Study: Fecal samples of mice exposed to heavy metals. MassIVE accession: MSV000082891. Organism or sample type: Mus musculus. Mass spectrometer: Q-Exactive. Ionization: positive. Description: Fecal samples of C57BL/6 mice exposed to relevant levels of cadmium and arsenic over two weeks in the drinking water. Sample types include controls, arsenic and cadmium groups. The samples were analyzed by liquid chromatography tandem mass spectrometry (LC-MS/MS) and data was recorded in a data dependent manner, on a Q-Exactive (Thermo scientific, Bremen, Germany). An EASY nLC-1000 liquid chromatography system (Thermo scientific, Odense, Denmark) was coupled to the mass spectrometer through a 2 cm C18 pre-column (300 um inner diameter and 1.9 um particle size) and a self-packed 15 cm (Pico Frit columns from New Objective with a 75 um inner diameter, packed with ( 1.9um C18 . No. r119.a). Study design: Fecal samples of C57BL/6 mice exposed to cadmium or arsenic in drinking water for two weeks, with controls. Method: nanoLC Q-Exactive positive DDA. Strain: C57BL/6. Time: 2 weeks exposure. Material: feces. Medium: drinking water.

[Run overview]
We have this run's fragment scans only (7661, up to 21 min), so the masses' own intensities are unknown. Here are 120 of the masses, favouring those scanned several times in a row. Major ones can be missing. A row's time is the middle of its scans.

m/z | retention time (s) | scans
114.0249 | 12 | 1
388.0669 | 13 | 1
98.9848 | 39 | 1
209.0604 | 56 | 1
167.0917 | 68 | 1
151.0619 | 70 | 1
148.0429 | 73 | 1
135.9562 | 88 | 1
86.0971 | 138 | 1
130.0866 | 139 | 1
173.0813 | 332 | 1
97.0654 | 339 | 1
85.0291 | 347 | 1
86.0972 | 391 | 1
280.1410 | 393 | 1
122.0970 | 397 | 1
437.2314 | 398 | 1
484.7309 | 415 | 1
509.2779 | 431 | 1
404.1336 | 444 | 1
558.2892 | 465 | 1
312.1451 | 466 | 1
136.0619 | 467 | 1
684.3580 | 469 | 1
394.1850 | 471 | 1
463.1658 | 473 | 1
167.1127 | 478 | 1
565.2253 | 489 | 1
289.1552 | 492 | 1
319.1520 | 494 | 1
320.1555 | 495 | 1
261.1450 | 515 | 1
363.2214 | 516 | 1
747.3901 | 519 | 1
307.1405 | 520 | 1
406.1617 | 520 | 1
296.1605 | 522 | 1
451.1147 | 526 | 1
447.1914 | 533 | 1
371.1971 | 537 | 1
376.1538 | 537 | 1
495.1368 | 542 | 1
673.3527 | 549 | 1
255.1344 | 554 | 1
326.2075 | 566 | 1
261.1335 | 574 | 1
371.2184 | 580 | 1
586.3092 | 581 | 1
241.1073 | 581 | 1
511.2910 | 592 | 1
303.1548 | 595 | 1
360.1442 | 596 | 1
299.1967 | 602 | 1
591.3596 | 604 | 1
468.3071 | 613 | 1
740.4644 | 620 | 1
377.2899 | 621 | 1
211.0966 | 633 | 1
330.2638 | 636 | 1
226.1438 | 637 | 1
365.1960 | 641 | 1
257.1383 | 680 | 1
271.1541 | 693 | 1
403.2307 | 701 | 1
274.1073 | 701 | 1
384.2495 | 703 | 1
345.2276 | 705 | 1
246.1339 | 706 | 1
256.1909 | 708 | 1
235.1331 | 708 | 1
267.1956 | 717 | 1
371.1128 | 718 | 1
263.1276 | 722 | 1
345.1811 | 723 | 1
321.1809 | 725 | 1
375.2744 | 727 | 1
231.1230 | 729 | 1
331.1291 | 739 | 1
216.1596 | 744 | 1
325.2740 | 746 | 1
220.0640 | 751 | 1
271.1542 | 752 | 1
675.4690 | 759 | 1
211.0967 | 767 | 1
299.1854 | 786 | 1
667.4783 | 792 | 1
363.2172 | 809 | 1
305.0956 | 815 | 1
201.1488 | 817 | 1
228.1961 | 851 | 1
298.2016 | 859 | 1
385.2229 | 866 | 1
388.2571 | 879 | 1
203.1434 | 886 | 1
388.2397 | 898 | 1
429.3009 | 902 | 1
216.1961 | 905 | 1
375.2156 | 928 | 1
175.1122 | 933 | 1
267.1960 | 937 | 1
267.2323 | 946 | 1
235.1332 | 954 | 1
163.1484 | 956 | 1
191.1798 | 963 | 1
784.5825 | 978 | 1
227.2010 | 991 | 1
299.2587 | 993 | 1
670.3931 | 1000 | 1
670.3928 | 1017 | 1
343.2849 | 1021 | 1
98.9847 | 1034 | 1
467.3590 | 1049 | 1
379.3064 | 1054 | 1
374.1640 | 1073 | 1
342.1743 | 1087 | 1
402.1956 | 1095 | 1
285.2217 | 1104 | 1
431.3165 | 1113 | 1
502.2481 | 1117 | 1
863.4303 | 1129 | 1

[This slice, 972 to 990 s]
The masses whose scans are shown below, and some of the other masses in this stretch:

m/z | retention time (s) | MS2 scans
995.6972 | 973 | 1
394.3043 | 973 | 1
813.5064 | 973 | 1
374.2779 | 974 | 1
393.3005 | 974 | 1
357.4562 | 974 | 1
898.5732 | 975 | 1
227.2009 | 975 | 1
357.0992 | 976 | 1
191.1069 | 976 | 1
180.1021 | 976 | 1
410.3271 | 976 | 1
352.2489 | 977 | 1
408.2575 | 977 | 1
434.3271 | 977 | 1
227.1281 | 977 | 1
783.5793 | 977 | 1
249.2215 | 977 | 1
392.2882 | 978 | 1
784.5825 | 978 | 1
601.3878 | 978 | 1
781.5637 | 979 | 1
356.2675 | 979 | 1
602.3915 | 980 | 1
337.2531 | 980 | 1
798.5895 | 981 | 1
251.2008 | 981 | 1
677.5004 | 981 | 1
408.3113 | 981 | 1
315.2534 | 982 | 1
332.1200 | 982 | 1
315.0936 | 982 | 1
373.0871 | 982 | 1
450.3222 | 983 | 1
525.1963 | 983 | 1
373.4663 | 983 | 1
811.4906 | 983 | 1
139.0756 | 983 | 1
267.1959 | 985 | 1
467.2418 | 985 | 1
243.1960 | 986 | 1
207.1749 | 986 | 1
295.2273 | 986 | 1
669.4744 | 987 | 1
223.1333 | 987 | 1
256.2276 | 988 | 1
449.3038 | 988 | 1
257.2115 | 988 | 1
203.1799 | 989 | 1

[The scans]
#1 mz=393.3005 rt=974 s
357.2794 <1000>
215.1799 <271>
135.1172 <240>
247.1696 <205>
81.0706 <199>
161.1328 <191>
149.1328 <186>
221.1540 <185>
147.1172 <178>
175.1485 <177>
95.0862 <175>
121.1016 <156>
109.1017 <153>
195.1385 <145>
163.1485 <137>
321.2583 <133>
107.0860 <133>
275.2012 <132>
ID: Precursor loses 2 H2O to 357.2794. [M+H]+ of C24H40O4; probably Deoxycholic acid, CC(CCC(=O)O)C1CCC2C3CCC4CC(O)CCC4(C)C3CC(O)C12C or a near isomer.
Chance of each structure for C24H40O4 [M+H]+: Deoxycholic acid, CC(CCC(=O)O)C1CCC2C3CCC4CC(O)CCC4(C)C3CC(O)C12C, p=0.38; Hyodeoxycholic acid, CC(CCC(=O)O)C1CCC2C3CC(O)C4CC(O)CCC4(C)C3CCC12C, p=0.11; ChenoDeoxyCholic acid, CC(CCC(=O)O)C1CCC2C3C(O)CC4CC(O)CCC4(C)C3CCC12C, p=0.11; CC(CCC(=O)O)C1CCC2C3CCC4CC(O)CCC4(C)C3C(O)CC12C, p=0.04; other, p=0.36

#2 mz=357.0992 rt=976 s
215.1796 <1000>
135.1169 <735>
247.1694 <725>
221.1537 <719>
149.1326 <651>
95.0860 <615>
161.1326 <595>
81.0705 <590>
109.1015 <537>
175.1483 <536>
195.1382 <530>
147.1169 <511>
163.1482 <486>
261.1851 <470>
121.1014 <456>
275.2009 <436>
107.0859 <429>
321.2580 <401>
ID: By mass alone: 161.1326 C12H17+, 149.1326 C11H17+, 135.1169 C10H15+, 95.0860 C7H11+, 81.0705 C6H9+.

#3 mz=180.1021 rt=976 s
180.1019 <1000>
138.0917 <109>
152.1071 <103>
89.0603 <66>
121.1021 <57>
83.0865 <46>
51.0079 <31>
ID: Likely formula C10H13NO2 ([M+H]+, ion C10H14NO2+).
Chance of each structure for C10H13NO2 [M+H]+: 3-[(3E)-penta-1,3-dien-3-yl]piperidine-2,6-dione, C=CC(=CC)C1CCC(=O)NC1=O, p=0.20; phenacetin, CCOc1ccc(NC(C)=O)cc1, p=0.10; 2-propan-2-yl-5,7-dihydro-4H-1,3-benzoxazol-6-one, CC(C)c1nc2c(o1)CC(=O)CC2, p=0.06; other, p=0.64

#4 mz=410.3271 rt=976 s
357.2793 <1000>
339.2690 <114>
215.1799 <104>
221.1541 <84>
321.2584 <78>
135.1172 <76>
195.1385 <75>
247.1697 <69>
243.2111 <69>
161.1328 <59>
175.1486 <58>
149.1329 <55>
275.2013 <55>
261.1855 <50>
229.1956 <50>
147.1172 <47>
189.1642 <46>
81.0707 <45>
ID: Comes out with scan 1, and together they fit one molecule, C24H40O4, as [M+H]+ there and [M+NH4]+ here. Going by this scan only: Fragments: 357.2793 C24H37O2+, 339.2690 C24H35O+. ChenoDeoxyCholic acid, CC(CCC(=O)O)C1CCC2C3C(O)CC4CC(O)CCC4(C)C3CCC12C or a close isomer (C24H40O4, [M+NH4]+).

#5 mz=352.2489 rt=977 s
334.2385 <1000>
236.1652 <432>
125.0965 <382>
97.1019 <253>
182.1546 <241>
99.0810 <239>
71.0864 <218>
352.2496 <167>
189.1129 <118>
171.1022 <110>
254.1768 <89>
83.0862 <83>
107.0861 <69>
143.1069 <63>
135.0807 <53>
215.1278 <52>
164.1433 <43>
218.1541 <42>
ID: Ion formula C20H34NO4+; adduct and structure open.

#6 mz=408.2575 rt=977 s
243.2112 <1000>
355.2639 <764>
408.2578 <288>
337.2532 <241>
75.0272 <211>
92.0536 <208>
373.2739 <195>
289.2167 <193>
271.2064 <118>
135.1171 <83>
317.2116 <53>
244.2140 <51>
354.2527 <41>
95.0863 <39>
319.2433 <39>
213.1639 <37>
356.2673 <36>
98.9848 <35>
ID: Best ion formula, uncertain: C23H38NO3S+.
Chance of each structure for C23H37NO3S [M+H]+: CSCCNC(=O)C1CC23CCC4C(C)(C(=O)O)CCCC4(C)C2CCC1C3 (in silico), p=0.11; other, p=0.89

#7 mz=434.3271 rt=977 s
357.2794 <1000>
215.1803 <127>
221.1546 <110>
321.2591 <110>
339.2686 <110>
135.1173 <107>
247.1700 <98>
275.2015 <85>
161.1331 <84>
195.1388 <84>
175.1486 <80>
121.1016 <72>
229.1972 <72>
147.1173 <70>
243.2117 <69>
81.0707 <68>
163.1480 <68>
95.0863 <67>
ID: Fragment formulas: 357.2794 C24H37O2+, 215.1803 C16H23+. Best ion formula, uncertain: C26H44NO4+.

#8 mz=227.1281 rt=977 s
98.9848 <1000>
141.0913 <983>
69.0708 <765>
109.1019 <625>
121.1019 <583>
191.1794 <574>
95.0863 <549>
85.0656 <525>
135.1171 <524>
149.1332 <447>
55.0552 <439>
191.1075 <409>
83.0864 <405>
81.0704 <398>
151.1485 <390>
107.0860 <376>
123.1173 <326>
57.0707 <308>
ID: Precursor loses 2 H2O to 191.1075, C5H8O4 to 95.0863, C6H10O4 to 81.0704. Likely formula C12H18O4 ([M+H]+, ion C12H19O4+).

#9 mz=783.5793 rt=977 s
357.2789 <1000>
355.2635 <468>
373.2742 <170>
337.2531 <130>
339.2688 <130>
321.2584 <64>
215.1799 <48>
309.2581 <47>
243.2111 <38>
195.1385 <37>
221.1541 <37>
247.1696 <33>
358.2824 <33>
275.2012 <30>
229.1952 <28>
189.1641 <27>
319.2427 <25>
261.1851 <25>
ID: [M+H]+ of C48H78O8; a weak lead is CC(CCC(=O)O)C1CCC2C3C(O)CC4CC(OC(=O)CCC(C)C5CCC6C7C(O)CC8CC(O)CCC8(C)C7CC(O)C56C)CCC4(C)C3CCC12C or something close to it.
Chance of each structure for C48H78O8 [M+H]+: CC(CCC(=O)O)C1CCC2C3C(O)CC4CC(OC(=O)CCC(C)C5CCC6C7C(O)CC8CC(O)CCC8(C)C7CC(O)C56C)CCC4(C)C3CCC12C, p=0.38; CC(CCC(=O)OC1CCC2(C)C(C1)CC(O)C1C2CC(O)C2(C)C(C(C)CCC(=O)O)CCC12)C1CCC2C3CCC4CC(O)CCC4(C)C3CC(O)C12C, p=0.10; CC(CCC(=O)OC1CCC2(C)C(C1)CC(O)C1C2CC(O)C2(C)C(C(C)CCC(=O)O)CCC12)C1CCC2C3C(O)CC4CC(O)CCC4(C)C3CCC12C, p=0.07; other, p=0.45

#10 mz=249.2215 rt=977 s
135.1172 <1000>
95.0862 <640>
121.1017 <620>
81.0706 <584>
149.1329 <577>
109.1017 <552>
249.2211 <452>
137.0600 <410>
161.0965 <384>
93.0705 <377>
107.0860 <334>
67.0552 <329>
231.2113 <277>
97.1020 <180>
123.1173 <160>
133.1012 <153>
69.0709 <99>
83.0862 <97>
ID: Ion formula C17H29O+; adduct and structure open.

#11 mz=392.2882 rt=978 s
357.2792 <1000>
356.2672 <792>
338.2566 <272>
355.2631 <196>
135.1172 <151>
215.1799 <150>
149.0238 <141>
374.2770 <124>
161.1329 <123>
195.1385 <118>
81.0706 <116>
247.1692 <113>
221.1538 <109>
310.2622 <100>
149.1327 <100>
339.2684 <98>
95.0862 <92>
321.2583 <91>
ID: Precursor loses 2 H2O to 356.2672, 3 H2O to 338.2566. Ion formula C24H39O4+; adduct and structure open. What was isolated is the M+1 isotope of that ion.

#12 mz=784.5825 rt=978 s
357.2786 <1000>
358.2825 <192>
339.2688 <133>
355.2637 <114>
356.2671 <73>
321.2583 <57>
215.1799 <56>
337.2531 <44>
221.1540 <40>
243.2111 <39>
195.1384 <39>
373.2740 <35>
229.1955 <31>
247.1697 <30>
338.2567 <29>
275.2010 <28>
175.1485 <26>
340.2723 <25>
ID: [M+H]+ of C48H78O8; a weak lead is CC(CCC(=O)O)C1CCC2C3C(O)CC4CC(OC(=O)CCC(C)C5CCC6C7C(O)CC8CC(O)CCC8(C)C7CC(O)C56C)CCC4(C)C3CCC12C or something close to it. What was isolated is the M+1 isotope of that ion.

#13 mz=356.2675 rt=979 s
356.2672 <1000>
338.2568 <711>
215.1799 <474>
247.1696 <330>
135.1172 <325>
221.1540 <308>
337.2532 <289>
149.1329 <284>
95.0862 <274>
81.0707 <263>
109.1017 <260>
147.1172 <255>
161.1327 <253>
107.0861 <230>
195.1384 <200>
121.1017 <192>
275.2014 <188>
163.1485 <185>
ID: Precursor loses H2O to 338.2568. By mass alone: 149.1329 C11H17+, 135.1172 C10H15+, 109.1017 C8H13+, 95.0862 C7H11+, 81.0707 C6H9+.

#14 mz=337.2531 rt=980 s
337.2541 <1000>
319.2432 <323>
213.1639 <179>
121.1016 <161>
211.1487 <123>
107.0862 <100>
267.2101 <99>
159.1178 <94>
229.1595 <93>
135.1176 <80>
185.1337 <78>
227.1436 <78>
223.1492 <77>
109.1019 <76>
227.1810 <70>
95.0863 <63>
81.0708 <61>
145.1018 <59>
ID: Ion formula C24H33O+; adduct and structure open. May be an in-source fragment.

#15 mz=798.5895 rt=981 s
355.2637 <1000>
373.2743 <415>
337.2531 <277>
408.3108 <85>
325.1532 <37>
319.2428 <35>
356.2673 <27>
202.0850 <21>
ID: [2M+NH4]+ of C24H38O4; a weak lead is 7alpha-hydroxy-3-oxo-5beta-cholan-24-oate, CC(CCC(=O)O)C1CCC2C3C(O)CC4CC(=O)CCC4(C)C3CCC12C or something close to it. This ion alone may not settle the call.

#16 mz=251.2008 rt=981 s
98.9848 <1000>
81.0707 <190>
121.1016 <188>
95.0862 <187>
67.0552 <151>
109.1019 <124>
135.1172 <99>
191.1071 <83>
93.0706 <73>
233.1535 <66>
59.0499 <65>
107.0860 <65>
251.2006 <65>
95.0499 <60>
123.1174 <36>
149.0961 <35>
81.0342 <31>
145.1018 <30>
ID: Fragment formulas: 121.1016 C9H13+, 95.0862 C7H11+, 81.0707 C6H9+. Ion formula C16H27O2+; adduct and structure open.

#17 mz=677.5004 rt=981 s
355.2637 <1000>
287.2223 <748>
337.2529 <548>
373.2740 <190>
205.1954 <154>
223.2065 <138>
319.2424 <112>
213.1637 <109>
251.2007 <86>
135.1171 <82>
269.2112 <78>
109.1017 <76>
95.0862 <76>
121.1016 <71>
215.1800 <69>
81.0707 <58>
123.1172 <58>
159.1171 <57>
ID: Likely formula C40H68O8 ([M+H]+, ion C40H69O8+).

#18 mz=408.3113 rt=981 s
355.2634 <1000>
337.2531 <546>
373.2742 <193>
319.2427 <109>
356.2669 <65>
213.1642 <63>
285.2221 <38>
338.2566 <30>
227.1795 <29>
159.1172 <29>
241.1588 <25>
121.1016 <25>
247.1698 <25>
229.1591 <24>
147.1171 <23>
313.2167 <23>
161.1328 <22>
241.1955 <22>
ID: Precursor loses H2O + NH3 to 373.2742. Peaks explained: 373.2742 C24H37O3+, 355.2634 C24H35O2+, 337.2531 C24H33O+, 319.2427 C24H31+, 213.1642 C16H21+. [M+NH4]+ of C24H38O4; a weak lead is 7alpha-hydroxy-3-oxo-5beta-cholan-24-oate, CC(CCC(=O)O)C1CCC2C3C(O)CC4CC(=O)CCC4(C)C3CCC12C or something close to it.

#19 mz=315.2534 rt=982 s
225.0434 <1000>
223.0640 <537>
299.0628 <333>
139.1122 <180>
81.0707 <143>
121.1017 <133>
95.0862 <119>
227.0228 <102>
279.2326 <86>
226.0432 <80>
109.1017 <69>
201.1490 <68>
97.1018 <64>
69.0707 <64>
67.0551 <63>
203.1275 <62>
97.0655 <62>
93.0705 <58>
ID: Fragments: 139.1122 C9H15O+, 121.1017 C9H13+, 81.0707 C6H9+. Ion formula C18H35O4+; adduct and structure open. Some main peaks are unassigned, so the spectrum may be mixed.

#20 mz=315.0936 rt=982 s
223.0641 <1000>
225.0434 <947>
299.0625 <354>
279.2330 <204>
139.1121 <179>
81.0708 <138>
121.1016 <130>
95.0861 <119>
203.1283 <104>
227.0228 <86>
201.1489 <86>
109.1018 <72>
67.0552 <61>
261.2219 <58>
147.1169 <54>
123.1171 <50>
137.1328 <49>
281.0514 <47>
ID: Reads as siloxane background ion.

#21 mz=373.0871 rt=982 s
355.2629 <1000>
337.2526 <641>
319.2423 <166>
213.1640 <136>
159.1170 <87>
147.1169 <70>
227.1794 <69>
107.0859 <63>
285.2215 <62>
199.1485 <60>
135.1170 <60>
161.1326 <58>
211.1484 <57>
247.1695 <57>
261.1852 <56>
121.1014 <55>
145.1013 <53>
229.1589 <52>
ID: By mass alone: 161.1326 C12H17+, 159.1170 C12H15+, 147.1169 C11H15+, 135.1170 C10H15+, 107.0859 C8H11+.

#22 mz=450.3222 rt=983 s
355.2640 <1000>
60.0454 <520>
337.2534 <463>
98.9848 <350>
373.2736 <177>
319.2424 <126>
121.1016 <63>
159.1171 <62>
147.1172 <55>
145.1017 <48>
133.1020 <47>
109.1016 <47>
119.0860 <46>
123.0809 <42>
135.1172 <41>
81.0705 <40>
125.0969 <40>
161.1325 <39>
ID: Best ion formula, uncertain: C26H44NO5+. Class: Steroids and steroid derivatives.

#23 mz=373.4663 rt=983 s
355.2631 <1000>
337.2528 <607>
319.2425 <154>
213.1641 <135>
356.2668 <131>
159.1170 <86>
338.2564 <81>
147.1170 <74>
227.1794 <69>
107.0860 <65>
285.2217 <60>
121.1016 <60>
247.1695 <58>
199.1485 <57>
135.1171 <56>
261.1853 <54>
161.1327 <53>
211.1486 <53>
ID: By mass alone: 159.1170 C12H15+, 147.1170 C11H15+, 135.1171 C10H15+, 121.1016 C9H13+, 107.0860 C8H11+.

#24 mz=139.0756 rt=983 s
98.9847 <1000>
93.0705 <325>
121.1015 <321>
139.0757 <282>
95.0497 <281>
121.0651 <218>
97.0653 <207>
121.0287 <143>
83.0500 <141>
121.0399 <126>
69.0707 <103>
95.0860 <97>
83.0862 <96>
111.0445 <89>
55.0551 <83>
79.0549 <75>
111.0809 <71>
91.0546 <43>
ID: Precursor loses H2O to 121.0651, C2H2O to 97.0653, CH2O2 to 93.0705. Peaks explained: 121.0651 C8H9O+, 97.0653 C6H9O+, 95.0497 C6H7O+, 93.0705 C7H9+, 83.0500 C5H7O+, 69.0707 C5H9+. Likely formula C8H10O2 ([M+H]+, ion C8H11O2+).

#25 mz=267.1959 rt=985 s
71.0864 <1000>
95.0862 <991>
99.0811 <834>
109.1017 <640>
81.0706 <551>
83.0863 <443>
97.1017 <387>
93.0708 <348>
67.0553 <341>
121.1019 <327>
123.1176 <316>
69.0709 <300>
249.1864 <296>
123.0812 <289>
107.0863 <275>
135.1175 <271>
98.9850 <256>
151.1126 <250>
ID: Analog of FA 18:3;O; mass difference -28.0313, -C2H4. That gives C16H26O3 ([M+H]+). The scaffold is a hypothesis.

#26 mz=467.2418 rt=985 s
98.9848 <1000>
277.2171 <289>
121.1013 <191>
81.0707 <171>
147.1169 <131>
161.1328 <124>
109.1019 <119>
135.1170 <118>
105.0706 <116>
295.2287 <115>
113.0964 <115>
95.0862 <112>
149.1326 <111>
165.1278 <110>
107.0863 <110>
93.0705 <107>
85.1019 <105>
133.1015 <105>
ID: Ranked ion formulas (unconfirmed): C21H40O9P+ 0.80; C26H36NaO6+ 0.16. The first would be C21H39O9P as [M+H]+. Under C21H40O9P+: assigned product ions: 277.2171 C18H29O2+, 121.1013 C9H13+, 98.9848 H4O4P+, 81.0707 C6H9+.

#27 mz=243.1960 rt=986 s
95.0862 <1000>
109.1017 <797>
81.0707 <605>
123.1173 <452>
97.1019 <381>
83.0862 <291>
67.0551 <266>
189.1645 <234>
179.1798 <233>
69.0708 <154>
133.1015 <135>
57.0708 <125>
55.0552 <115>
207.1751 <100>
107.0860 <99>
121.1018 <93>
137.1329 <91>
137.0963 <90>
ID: Likely formula C14H26O3 ([M+H]+, ion C14H27O3+).
Chance of each structure for C14H26O3 [M+H]+: 13-keto myristic acid, CC(=O)CCCCCCCCCCCC(=O)O, p=0.12; other, p=0.88

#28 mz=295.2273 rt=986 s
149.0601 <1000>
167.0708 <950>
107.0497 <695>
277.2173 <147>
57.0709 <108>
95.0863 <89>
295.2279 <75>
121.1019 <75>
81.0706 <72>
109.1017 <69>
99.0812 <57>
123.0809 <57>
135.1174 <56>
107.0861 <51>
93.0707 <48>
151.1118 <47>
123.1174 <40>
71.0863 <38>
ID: Precursor loses H2O to 277.2173. Likely formula C18H30O3 ([M+H]+, ion C18H31O3+).

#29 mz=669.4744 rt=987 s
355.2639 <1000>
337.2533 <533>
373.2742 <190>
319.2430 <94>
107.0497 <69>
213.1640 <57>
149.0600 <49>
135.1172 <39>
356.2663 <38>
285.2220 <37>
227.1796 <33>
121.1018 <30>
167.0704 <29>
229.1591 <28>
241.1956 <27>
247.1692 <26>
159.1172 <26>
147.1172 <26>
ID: Ranked ion formulas (unconfirmed): C41H65O7+ 0.73. The first would be C41H64O7 as [M+H]+. Under C41H65O7+: peaks explained: 373.2742 C24H37O3+, 355.2639 C24H35O2+, 337.2533 C24H33O+, 319.2430 C24H31+.

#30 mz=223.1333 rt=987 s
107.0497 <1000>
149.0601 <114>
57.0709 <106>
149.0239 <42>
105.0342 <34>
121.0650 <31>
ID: Peaks explained: 149.0601 C9H9O2+, 107.0497 C7H7O+, 57.0709 C4H9+. Likely formula C13H18O3 ([M+H]+, ion C13H19O3+).
Chance of each structure for C13H18O3 [M+H]+: 2-methylpropyl 3-(4-hydroxyphenyl)propanoate, CC(C)COC(=O)CCc1ccc(O)cc1, p=0.19; other, p=0.81

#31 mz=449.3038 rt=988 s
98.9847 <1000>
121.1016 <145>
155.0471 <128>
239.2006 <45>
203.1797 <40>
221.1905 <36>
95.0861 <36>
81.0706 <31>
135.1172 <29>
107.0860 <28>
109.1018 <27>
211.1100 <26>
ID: Best ion formula, uncertain: C23H46O6P+.

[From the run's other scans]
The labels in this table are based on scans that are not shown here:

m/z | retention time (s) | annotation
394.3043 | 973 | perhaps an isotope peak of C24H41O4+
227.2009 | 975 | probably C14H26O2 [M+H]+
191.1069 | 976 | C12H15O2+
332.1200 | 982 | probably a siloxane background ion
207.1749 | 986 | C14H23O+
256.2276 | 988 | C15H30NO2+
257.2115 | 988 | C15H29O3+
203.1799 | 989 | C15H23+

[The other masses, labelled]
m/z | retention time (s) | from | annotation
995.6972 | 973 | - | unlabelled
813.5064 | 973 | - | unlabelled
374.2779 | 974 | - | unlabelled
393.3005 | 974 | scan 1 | likely Deoxycholic acid or an isomer, C24H40O4 [M+H]+
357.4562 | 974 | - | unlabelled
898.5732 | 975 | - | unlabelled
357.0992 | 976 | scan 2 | unlabelled
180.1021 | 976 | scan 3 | probably C10H13NO2 [M+H]+
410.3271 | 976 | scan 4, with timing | ChenoDeoxyCholic acid or an isomer, C24H40O4 [M+NH4]+, though it may just be [M+NH4]+ of the molecule that gives 393.3005 (likely Deoxycholic acid or an isomer)
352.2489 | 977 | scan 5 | C20H34NO4+
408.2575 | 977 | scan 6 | tentatively C23H38NO3S+
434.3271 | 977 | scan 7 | tentatively C26H44NO4+
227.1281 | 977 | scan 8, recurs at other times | probably C12H18O4 [M+H]+ (perhaps background, or a peak's tail)
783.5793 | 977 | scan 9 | tentatively CC(CCC(=O)O)C1CCC2C3C(O)CC4CC(OC(=O)CCC(C)C5CCC6C7C(O)CC8CC(O)CCC8(C)C7CC(O)C56C)CCC4(C)C3CCC12C or an isomer, C48H78O8 [M+H]+
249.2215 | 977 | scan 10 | C17H29O+
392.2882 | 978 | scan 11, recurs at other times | perhaps an isotope peak of C24H39O4+ (perhaps background, or a peak's tail)
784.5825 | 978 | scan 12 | perhaps an isotope peak of C48H79O8+
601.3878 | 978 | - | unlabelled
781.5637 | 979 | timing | probably [2M+H]+ of the molecule that gives 798.5895 (tentatively 7alpha-hydroxy-3-oxo-5beta-cholan-24-oate or an isomer)
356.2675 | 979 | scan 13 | unlabelled
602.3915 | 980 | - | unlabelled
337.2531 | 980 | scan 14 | C24H33O+
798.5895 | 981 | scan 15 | tentatively 7alpha-hydroxy-3-oxo-5beta-cholan-24-oate or an isomer, C24H38O4 [2M+NH4]+
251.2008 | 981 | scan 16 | probably C16H27O2+
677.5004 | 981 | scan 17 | probably C40H68O8 [M+H]+
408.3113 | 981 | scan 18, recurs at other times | tentatively 7alpha-hydroxy-3-oxo-5beta-cholan-24-oate or an isomer, C24H38O4 [M+NH4]+ (perhaps background, or a peak's tail)
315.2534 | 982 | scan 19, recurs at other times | probably C18H35O4+ (the spectrum may be mixed) (perhaps background, or a peak's tail)
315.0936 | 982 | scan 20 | probably a siloxane background ion
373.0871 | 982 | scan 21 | unlabelled
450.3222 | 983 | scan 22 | tentatively C26H44NO5+
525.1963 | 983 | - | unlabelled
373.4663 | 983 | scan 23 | unlabelled
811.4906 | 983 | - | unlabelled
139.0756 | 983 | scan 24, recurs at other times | probably C8H10O2 [M+H]+ (perhaps background, or a peak's tail)
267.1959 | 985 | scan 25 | probably C16H26O3 [M+H]+
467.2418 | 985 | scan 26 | unlabelled
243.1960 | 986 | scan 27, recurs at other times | probably C14H26O3 [M+H]+ (perhaps background, or a peak's tail)
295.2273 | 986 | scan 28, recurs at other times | probably C18H30O3 [M+H]+ (perhaps background, or a peak's tail)
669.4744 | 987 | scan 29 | unlabelled
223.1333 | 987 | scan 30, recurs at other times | probably C13H18O3 [M+H]+ (perhaps background, or a peak's tail)
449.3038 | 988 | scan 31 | tentatively C23H46O6P+

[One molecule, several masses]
- At 981 s, 2 masses probably come from one molecule, tentatively 7alpha-hydroxy-3-oxo-5beta-cholan-24-oate or an isomer (C24H38O4): 798.5895 [2M+NH4]+ and 781.5637 [2M+H]+.